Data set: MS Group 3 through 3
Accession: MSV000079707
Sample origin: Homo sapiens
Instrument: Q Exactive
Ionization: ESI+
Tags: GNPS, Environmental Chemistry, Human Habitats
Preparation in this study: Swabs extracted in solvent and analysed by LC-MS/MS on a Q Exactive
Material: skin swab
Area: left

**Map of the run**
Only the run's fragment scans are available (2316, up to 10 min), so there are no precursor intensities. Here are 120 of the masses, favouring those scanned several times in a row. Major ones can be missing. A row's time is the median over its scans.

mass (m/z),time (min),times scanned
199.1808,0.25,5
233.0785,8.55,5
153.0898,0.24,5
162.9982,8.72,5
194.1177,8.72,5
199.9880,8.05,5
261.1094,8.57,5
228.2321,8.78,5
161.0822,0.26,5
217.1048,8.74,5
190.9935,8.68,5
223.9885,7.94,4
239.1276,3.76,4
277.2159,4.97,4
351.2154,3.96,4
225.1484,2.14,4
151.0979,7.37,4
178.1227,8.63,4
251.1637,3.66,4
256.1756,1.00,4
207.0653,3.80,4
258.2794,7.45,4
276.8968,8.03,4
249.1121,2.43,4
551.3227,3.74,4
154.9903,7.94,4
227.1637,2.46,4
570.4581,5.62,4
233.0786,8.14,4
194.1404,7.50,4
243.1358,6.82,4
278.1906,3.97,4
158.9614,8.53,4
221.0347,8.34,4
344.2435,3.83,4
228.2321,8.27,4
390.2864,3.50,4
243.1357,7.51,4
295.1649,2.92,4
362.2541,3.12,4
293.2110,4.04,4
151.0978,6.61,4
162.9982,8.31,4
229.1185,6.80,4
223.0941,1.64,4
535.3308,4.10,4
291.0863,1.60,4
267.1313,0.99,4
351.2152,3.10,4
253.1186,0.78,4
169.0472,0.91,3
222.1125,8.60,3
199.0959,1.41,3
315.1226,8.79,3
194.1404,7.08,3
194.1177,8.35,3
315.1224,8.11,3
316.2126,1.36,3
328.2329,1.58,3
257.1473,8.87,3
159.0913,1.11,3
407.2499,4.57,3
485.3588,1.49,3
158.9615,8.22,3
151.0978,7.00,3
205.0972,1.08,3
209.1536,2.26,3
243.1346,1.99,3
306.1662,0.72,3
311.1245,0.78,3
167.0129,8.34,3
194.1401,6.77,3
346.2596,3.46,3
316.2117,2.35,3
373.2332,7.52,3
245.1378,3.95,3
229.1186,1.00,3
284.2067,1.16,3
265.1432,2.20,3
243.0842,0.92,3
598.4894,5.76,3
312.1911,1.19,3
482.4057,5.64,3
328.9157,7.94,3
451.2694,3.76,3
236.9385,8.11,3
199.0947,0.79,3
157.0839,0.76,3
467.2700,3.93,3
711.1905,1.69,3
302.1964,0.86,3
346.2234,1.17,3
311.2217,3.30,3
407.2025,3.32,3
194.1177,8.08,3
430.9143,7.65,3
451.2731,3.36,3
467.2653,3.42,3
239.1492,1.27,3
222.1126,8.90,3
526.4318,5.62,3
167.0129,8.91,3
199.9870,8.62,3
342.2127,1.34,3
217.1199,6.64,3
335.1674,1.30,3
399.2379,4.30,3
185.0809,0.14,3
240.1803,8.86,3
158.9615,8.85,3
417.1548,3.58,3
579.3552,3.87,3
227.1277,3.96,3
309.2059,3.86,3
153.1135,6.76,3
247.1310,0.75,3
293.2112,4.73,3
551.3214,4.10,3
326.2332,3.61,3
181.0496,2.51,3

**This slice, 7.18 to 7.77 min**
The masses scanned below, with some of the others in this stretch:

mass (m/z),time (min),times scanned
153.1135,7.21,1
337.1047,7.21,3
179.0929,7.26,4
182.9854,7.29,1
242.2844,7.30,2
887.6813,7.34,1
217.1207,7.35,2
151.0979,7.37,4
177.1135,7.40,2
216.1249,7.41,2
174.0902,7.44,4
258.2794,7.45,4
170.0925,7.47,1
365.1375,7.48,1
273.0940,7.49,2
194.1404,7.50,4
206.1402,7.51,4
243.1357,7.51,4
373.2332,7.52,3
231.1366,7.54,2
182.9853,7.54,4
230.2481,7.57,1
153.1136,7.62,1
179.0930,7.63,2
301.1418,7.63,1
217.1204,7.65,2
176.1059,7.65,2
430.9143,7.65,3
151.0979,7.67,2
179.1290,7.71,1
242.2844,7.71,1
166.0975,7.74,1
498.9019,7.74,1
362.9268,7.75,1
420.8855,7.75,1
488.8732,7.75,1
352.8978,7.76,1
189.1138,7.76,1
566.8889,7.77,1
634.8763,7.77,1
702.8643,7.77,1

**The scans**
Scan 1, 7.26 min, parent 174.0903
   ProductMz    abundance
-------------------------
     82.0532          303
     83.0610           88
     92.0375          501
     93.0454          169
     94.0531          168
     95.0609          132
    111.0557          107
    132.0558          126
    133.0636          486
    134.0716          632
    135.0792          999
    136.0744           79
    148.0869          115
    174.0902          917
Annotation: Low-mass fragments fit 134.0716 C7H8N3+, 132.0558 C7H6N3+. Formula: undetermined. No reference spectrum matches.

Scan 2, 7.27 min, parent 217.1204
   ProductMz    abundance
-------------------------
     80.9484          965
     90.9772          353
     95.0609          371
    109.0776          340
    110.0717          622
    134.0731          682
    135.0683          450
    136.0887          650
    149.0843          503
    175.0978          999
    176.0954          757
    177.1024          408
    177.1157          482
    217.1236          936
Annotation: Low-mass fragments fit 110.0717 C5H8N3+, 95.0609 C5H7N2+. Possible markers: 110.0717 (histidine immonium). Formula: undetermined. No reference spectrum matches.

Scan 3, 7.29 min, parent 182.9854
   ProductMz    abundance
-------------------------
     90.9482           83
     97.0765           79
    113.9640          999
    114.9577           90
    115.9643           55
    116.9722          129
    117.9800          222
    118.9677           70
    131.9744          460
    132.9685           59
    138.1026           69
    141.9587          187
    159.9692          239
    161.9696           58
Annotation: Reads as inorganic or metal-containing ion. (p = 0.80)

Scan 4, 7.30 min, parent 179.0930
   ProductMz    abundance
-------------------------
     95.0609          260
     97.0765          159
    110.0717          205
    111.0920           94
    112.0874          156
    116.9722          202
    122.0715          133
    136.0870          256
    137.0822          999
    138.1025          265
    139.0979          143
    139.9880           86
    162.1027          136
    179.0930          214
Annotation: Ion C8H11N4O+, likely [M+H]+ of C8H10N4O; structure open. (p = 0.83).
Fragment ions: 179.0930: C8H11N4O+ precursor; 137.0822: C6H9N4+ (loss of C2H2O); 136.0870: C7H10N3+ (loss of HNCO); 122.0715: C6H8N3+ (loss of C2H3NO); 112.0874: C5H10N3+ (loss of C3HNO); 111.0920: C6H11N2+ (loss of C2N2O); 110.0717: C5H8N3+ (loss of C3H3NO); 97.0765: C5H9N2+ (loss of C3H2N2O); 95.0609: C5H7N2+ (loss of C3H4N2O)

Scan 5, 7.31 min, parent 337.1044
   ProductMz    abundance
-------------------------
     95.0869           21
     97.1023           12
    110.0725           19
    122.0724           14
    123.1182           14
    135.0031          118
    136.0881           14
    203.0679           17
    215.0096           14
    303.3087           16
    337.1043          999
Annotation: Ion C18H18NaO5+, likely [M+Na]+ of C18H18O5; structure open.

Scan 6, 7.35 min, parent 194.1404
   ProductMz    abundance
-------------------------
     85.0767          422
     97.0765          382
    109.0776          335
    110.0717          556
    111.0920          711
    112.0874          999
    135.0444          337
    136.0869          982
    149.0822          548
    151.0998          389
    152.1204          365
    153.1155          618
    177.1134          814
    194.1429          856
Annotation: Precursor loses NH3 to 177.1134, C2H7N to 149.0822. Tentative formulas, best first: C9H16N5+ 0.65. The first would be C9H15N5 as [M+H]+. Assuming C9H16N5+: fragments: 149.0822 C7H9N4+, 136.0869 C7H10N3+, 112.0874 C5H10N3+, 111.0920 C6H11N2+, 110.0717 C5H8N3+, 97.0765 C5H9N2+, 85.0767 C4H9N2+. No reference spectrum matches.

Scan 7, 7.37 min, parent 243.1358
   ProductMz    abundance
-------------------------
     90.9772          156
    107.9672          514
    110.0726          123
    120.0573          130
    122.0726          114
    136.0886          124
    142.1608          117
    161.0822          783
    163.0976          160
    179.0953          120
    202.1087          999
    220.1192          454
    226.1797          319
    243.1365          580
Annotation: Ion formula C12H15N6+; adduct and structure open. Another ion of the same compound would help confirm this.

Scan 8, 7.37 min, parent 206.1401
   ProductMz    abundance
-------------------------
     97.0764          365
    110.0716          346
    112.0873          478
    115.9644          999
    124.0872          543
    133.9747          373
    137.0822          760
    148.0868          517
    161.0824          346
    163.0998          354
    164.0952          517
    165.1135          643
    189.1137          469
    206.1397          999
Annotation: Ion formula probably C10H16N5+. (p = 0.68).
Fragment ions: 206.1397: C10H16N5+ precursor; 189.1137: C10H13N4+ (loss of NH3); 165.1135: C8H13N4+ (loss of C2H3N); 161.0824: C8H9N4+ (loss of C2H7N); 148.0868: C8H10N3+ (loss of C2H6N2); 137.0822: C6H9N4+ (loss of C4H7N); 124.0872: C6H10N3+ (loss of C4H6N2); 112.0873: C5H10N3+ (loss of C5H6N2); 110.0716: C5H8N3+ (loss of C5H8N2); 97.0764: C5H9N2+

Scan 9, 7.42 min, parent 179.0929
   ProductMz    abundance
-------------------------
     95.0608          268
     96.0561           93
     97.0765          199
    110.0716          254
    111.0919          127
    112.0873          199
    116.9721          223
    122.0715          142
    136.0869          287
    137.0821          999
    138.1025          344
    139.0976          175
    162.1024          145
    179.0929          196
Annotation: Ion C8H11N4O+, likely [M+H]+ of C8H10N4O; structure open. (p = 0.83).
Fragment ions: 179.0929: C8H11N4O+ precursor; 137.0821: C6H9N4+ (loss of C2H2O); 136.0869: C7H10N3+ (loss of HNCO); 122.0715: C6H8N3+ (loss of C2H3NO); 112.0873: C5H10N3+ (loss of C3HNO); 111.0919: C6H11N2+ (loss of C2N2O); 110.0716: C5H8N3+ (loss of C3H3NO); 97.0765: C5H9N2+ (loss of C3H2N2O); 96.0561: C4H6N3+ (loss of C4H5NO); 95.0608: C5H7N2+ (loss of C3H4N2O)

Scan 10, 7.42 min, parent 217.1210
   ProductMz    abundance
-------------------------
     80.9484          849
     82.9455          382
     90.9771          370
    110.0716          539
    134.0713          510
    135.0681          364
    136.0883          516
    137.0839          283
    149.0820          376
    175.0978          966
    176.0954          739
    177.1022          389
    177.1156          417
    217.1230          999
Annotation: Low-mass fragments fit 134.0713 C7H8N3+, 110.0716 C5H8N3+. Possible markers: 110.0716 (histidine immonium). Formula: undetermined. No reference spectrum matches.

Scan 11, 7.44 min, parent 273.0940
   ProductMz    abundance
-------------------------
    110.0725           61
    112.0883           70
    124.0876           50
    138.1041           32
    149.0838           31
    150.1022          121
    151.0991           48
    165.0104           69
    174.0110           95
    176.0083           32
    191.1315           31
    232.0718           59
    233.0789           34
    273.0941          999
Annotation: Low-mass fragments fit 150.1022 C8H12N3+. Formula: undetermined. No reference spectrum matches.

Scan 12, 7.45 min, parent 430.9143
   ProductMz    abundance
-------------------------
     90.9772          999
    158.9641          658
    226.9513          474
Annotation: Reads as salt cluster ion. (p = 0.84)

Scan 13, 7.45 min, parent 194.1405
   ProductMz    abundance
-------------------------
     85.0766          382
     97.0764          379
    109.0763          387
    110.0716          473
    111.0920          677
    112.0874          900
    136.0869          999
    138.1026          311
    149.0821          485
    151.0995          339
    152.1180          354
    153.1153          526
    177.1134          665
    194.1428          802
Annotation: Precursor loses NH3 to 177.1134, C2H7N to 149.0821. Tentative formulas, best first: C9H16N5+ 0.84. Assuming C9H16N5+: assigned ions: 152.1180 C8H14N3+, 149.0821 C7H9N4+, 138.1026 C7H12N3+, 136.0869 C7H10N3+, 112.0874 C5H10N3+, 111.0920 C6H11N2+, 110.0716 C5H8N3+, 109.0763 C6H9N2+, 97.0764 C5H9N2+, 85.0766 C4H9N2+. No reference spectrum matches.

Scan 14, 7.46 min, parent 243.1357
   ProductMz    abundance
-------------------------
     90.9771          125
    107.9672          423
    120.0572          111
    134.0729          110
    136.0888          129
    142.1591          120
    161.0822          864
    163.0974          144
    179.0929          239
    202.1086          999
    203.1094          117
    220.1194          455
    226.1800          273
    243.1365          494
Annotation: Ion formula C12H15N6+; adduct and structure open. Another ion of the same compound would help confirm this.

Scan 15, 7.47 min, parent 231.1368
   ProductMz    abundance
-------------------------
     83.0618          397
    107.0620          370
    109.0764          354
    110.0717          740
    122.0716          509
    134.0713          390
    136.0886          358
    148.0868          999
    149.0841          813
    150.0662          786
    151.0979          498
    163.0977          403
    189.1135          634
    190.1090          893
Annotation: Low-mass fragments fit 148.0868 C8H10N3+, 134.0713 C7H8N3+, 122.0716 C6H8N3+, 109.0764 C6H9N2+. Formula: undetermined. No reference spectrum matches.

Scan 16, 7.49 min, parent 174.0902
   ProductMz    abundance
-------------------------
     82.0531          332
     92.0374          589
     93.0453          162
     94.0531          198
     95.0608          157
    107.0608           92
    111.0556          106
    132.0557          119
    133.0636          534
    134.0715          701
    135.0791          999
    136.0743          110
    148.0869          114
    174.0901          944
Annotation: Low-mass fragments fit 134.0715 C7H8N3+, 132.0557 C7H6N3+, 107.0608 C6H7N2+. Formula: undetermined. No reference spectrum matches.

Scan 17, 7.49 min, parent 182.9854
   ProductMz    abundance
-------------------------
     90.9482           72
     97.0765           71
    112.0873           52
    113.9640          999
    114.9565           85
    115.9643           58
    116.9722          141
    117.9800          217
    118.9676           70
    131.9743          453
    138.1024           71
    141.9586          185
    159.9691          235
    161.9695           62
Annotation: Reads as inorganic or metal-containing ion. (p = 0.80)

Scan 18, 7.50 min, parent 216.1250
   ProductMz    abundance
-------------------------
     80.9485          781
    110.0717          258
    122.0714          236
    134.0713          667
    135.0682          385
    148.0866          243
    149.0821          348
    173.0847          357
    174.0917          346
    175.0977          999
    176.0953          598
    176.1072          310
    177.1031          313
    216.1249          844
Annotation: Ion formula probably C11H14N5+. This spectrum alone may not be enough to confirm it.

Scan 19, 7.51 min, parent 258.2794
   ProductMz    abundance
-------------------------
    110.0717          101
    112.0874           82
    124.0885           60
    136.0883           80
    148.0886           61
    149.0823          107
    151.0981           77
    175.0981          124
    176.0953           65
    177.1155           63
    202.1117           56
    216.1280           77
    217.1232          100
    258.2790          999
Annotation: Formula: undetermined. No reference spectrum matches.

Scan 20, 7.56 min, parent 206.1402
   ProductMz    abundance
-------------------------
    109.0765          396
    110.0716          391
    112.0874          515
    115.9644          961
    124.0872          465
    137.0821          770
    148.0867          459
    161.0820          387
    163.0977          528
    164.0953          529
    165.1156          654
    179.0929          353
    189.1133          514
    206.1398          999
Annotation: Ion formula probably C10H16N5+. (p = 0.68).
Fragment ions: 206.1398: C10H16N5+ precursor; 189.1133: C10H13N4+ (loss of NH3); 163.0977: C8H11N4+ (loss of C2H5N); 161.0820: C8H9N4+ (loss of C2H7N); 148.0867: C8H10N3+ (loss of C2H6N2); 137.0821: C6H9N4+ (loss of C4H7N); 124.0872: C6H10N3+ (loss of C4H6N2); 112.0874: C5H10N3+ (loss of C5H6N2); 110.0716: C5H8N3+ (loss of C5H8N2); 109.0765: C6H9N2+ (loss of C4H7N3)

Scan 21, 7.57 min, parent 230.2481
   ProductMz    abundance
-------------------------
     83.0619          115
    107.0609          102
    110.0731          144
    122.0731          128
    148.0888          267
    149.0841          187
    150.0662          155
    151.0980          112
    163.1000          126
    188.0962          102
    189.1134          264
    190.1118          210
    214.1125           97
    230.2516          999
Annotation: Formula: undetermined. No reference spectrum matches.

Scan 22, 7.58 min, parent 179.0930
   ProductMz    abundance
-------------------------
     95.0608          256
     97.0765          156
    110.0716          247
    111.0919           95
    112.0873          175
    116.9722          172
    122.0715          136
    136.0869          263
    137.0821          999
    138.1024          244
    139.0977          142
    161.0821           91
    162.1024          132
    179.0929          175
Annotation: Ion C8H11N4O+, likely [M+H]+ of C8H10N4O; structure open. (p = 0.83).
Fragment ions: 179.0929: C8H11N4O+ precursor; 161.0821: C8H9N4+ (loss of H2O); 137.0821: C6H9N4+ (loss of C2H2O); 136.0869: C7H10N3+ (loss of HNCO); 122.0715: C6H8N3+ (loss of C2H3NO); 112.0873: C5H10N3+ (loss of C3HNO); 111.0919: C6H11N2+ (loss of C2N2O); 110.0716: C5H8N3+ (loss of C3H3NO); 97.0765: C5H9N2+ (loss of C3H2N2O); 95.0608: C5H7N2+ (loss of C3H4N2O)

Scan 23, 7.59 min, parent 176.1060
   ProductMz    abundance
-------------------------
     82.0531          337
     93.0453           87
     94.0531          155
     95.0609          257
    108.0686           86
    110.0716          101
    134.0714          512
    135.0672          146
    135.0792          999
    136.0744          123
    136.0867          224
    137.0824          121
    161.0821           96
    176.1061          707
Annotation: Low-mass fragments fit 137.0824 C6H9N4+, 136.0867 C7H10N3+, 134.0714 C7H8N3+, 110.0716 C5H8N3+. Formula: undetermined. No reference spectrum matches.

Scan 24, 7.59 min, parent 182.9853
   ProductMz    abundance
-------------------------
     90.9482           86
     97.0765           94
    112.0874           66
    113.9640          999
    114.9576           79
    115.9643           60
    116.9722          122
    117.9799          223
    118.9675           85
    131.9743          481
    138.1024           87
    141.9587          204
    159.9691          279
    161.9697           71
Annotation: Reads as inorganic or metal-containing ion. (p = 0.80)

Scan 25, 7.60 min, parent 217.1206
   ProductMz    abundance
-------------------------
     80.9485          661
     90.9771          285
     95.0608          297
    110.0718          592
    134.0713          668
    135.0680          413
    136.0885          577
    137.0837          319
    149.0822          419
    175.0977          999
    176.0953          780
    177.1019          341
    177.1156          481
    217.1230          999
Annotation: Low-mass fragments fit 134.0713 C7H8N3+, 95.0608 C5H7N2+. Formula: undetermined. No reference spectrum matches.

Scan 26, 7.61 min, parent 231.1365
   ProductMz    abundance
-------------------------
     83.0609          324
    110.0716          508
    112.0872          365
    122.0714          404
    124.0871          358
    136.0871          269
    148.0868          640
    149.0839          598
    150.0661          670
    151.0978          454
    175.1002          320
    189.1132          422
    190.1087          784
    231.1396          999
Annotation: Low-mass fragments fit 148.0868 C8H10N3+, 136.0871 C7H10N3+, 124.0871 C6H10N3+, 122.0714 C6H8N3+, 112.0872 C5H10N3+, 110.0716 C5H8N3+, 83.0609 C4H7N2+. Possible markers: 110.0716 (histidine immonium). Formula: undetermined. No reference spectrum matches.

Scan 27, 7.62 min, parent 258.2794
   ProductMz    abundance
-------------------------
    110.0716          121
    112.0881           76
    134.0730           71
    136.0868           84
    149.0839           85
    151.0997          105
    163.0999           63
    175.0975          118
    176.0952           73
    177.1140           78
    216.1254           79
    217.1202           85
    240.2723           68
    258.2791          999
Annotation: Reads as inorganic or metal-containing ion. This scan alone may not settle the call. (p = 0.78)

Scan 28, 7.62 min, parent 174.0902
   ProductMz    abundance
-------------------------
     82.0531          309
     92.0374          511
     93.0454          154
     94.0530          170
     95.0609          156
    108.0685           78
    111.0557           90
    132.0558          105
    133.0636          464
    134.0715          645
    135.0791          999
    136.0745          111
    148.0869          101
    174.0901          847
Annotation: Low-mass fragments fit 134.0715 C7H8N3+, 132.0558 C7H6N3+. Formula: undetermined. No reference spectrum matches.

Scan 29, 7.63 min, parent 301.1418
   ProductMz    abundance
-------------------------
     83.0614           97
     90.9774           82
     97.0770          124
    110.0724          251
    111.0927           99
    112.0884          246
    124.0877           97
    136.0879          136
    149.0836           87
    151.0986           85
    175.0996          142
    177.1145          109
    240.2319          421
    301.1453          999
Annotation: Low-mass fragments fit 97.0770 C5H9N2+. Formula: undetermined. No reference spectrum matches.

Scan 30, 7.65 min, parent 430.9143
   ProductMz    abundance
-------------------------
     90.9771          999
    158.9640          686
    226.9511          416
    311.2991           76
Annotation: Reads as salt cluster ion. (p = 0.84)

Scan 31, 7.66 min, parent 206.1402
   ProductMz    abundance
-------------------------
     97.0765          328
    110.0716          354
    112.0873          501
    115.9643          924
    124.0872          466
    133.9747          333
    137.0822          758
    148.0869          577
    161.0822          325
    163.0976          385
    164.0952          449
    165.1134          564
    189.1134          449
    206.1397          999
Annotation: Ion formula probably C10H16N5+. (p = 0.68).
Fragment ions: 206.1397: C10H16N5+ precursor; 189.1134: C10H13N4+ (loss of NH3); 165.1134: C8H13N4+ (loss of C2H3N); 163.0976: C8H11N4+ (loss of C2H5N); 161.0822: C8H9N4+ (loss of C2H7N); 148.0869: C8H10N3+ (loss of C2H6N2); 137.0822: C6H9N4+ (loss of C4H7N); 124.0872: C6H10N3+ (loss of C4H6N2); 112.0873: C5H10N3+ (loss of C5H6N2); 110.0716: C5H8N3+ (loss of C5H8N2); 97.0765: C5H9N2+

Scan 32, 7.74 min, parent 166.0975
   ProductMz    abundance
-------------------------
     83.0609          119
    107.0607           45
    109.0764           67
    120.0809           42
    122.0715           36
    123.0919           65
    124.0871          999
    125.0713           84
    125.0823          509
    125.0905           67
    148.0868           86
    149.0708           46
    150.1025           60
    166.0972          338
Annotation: Ion C8H12N3O+, likely [M+H]+ of C8H11N3O; structure open. (p = 0.89).
Structure candidates for C8H11N3O [M+H]+, most likely first: N-(2,5-dimethylpyrimidin-4-yl)acetamide, CC(=O)Nc1nc(C)ncc1C (in silico) (0.09); CC(=O)Nc1cnc(C)nc1C (in silico) (0.04); CC(=O)Nc1nc(C)cnc1C (in silico) (0.04); other (0.83)
Fragment ions: 166.0972: C8H12N3O+ precursor; 149.0708: C8H9N2O+ (loss of NH3); 148.0868: C8H10N3+ (loss of H2O); 125.0713: C6H9N2O+ (loss of C2H3N); 124.0871: C6H10N3+ (loss of C2H2O); 109.0764: C6H9N2+ (loss of C2H3NO); 107.0607: C6H7N2+ (loss of C2H5NO); 83.0609: C4H7N2+ (loss of C4H5NO)

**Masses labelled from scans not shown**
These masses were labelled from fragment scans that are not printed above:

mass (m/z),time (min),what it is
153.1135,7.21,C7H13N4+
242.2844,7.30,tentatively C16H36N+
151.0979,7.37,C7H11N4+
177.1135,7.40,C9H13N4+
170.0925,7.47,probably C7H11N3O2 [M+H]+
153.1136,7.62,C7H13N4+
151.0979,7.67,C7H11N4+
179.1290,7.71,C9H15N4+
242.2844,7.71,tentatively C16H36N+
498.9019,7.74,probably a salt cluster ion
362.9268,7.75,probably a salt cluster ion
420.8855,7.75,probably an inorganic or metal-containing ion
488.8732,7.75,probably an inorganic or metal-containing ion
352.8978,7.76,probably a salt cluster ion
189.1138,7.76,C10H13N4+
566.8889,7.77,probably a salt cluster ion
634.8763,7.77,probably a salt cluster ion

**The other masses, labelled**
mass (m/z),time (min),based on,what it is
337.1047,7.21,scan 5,probably C18H18O5 [M+Na]+
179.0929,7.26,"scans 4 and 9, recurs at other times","probably C8H10N4O [M+H]+ (perhaps background, or a peak's tail)"
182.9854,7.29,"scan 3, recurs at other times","probably an inorganic or metal-containing ion (perhaps background, or a peak's tail)"
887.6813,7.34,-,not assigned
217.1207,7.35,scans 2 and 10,not assigned
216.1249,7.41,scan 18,tentatively C11H14N5+
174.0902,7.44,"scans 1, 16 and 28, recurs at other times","not assigned (perhaps background, or a peak's tail)"
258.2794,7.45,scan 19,not assigned
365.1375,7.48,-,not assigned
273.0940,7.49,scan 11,not assigned
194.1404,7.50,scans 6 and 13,not assigned
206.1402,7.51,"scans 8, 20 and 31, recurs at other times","tentatively C10H16N5+ (perhaps background, or a peak's tail)"
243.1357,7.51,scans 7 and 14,probably C12H15N6+
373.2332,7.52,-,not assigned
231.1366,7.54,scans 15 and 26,not assigned
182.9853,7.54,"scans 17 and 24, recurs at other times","probably an inorganic or metal-containing ion (perhaps background, or a peak's tail)"
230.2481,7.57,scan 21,not assigned
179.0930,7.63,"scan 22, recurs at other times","probably C8H10N4O [M+H]+ (perhaps background, or a peak's tail)"
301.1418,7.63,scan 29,not assigned
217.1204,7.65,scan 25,not assigned
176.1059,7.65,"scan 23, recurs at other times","not assigned (perhaps background, or a peak's tail)"
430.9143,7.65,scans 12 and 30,probably a salt cluster ion
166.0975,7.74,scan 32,probably C8H11N3O [M+H]+
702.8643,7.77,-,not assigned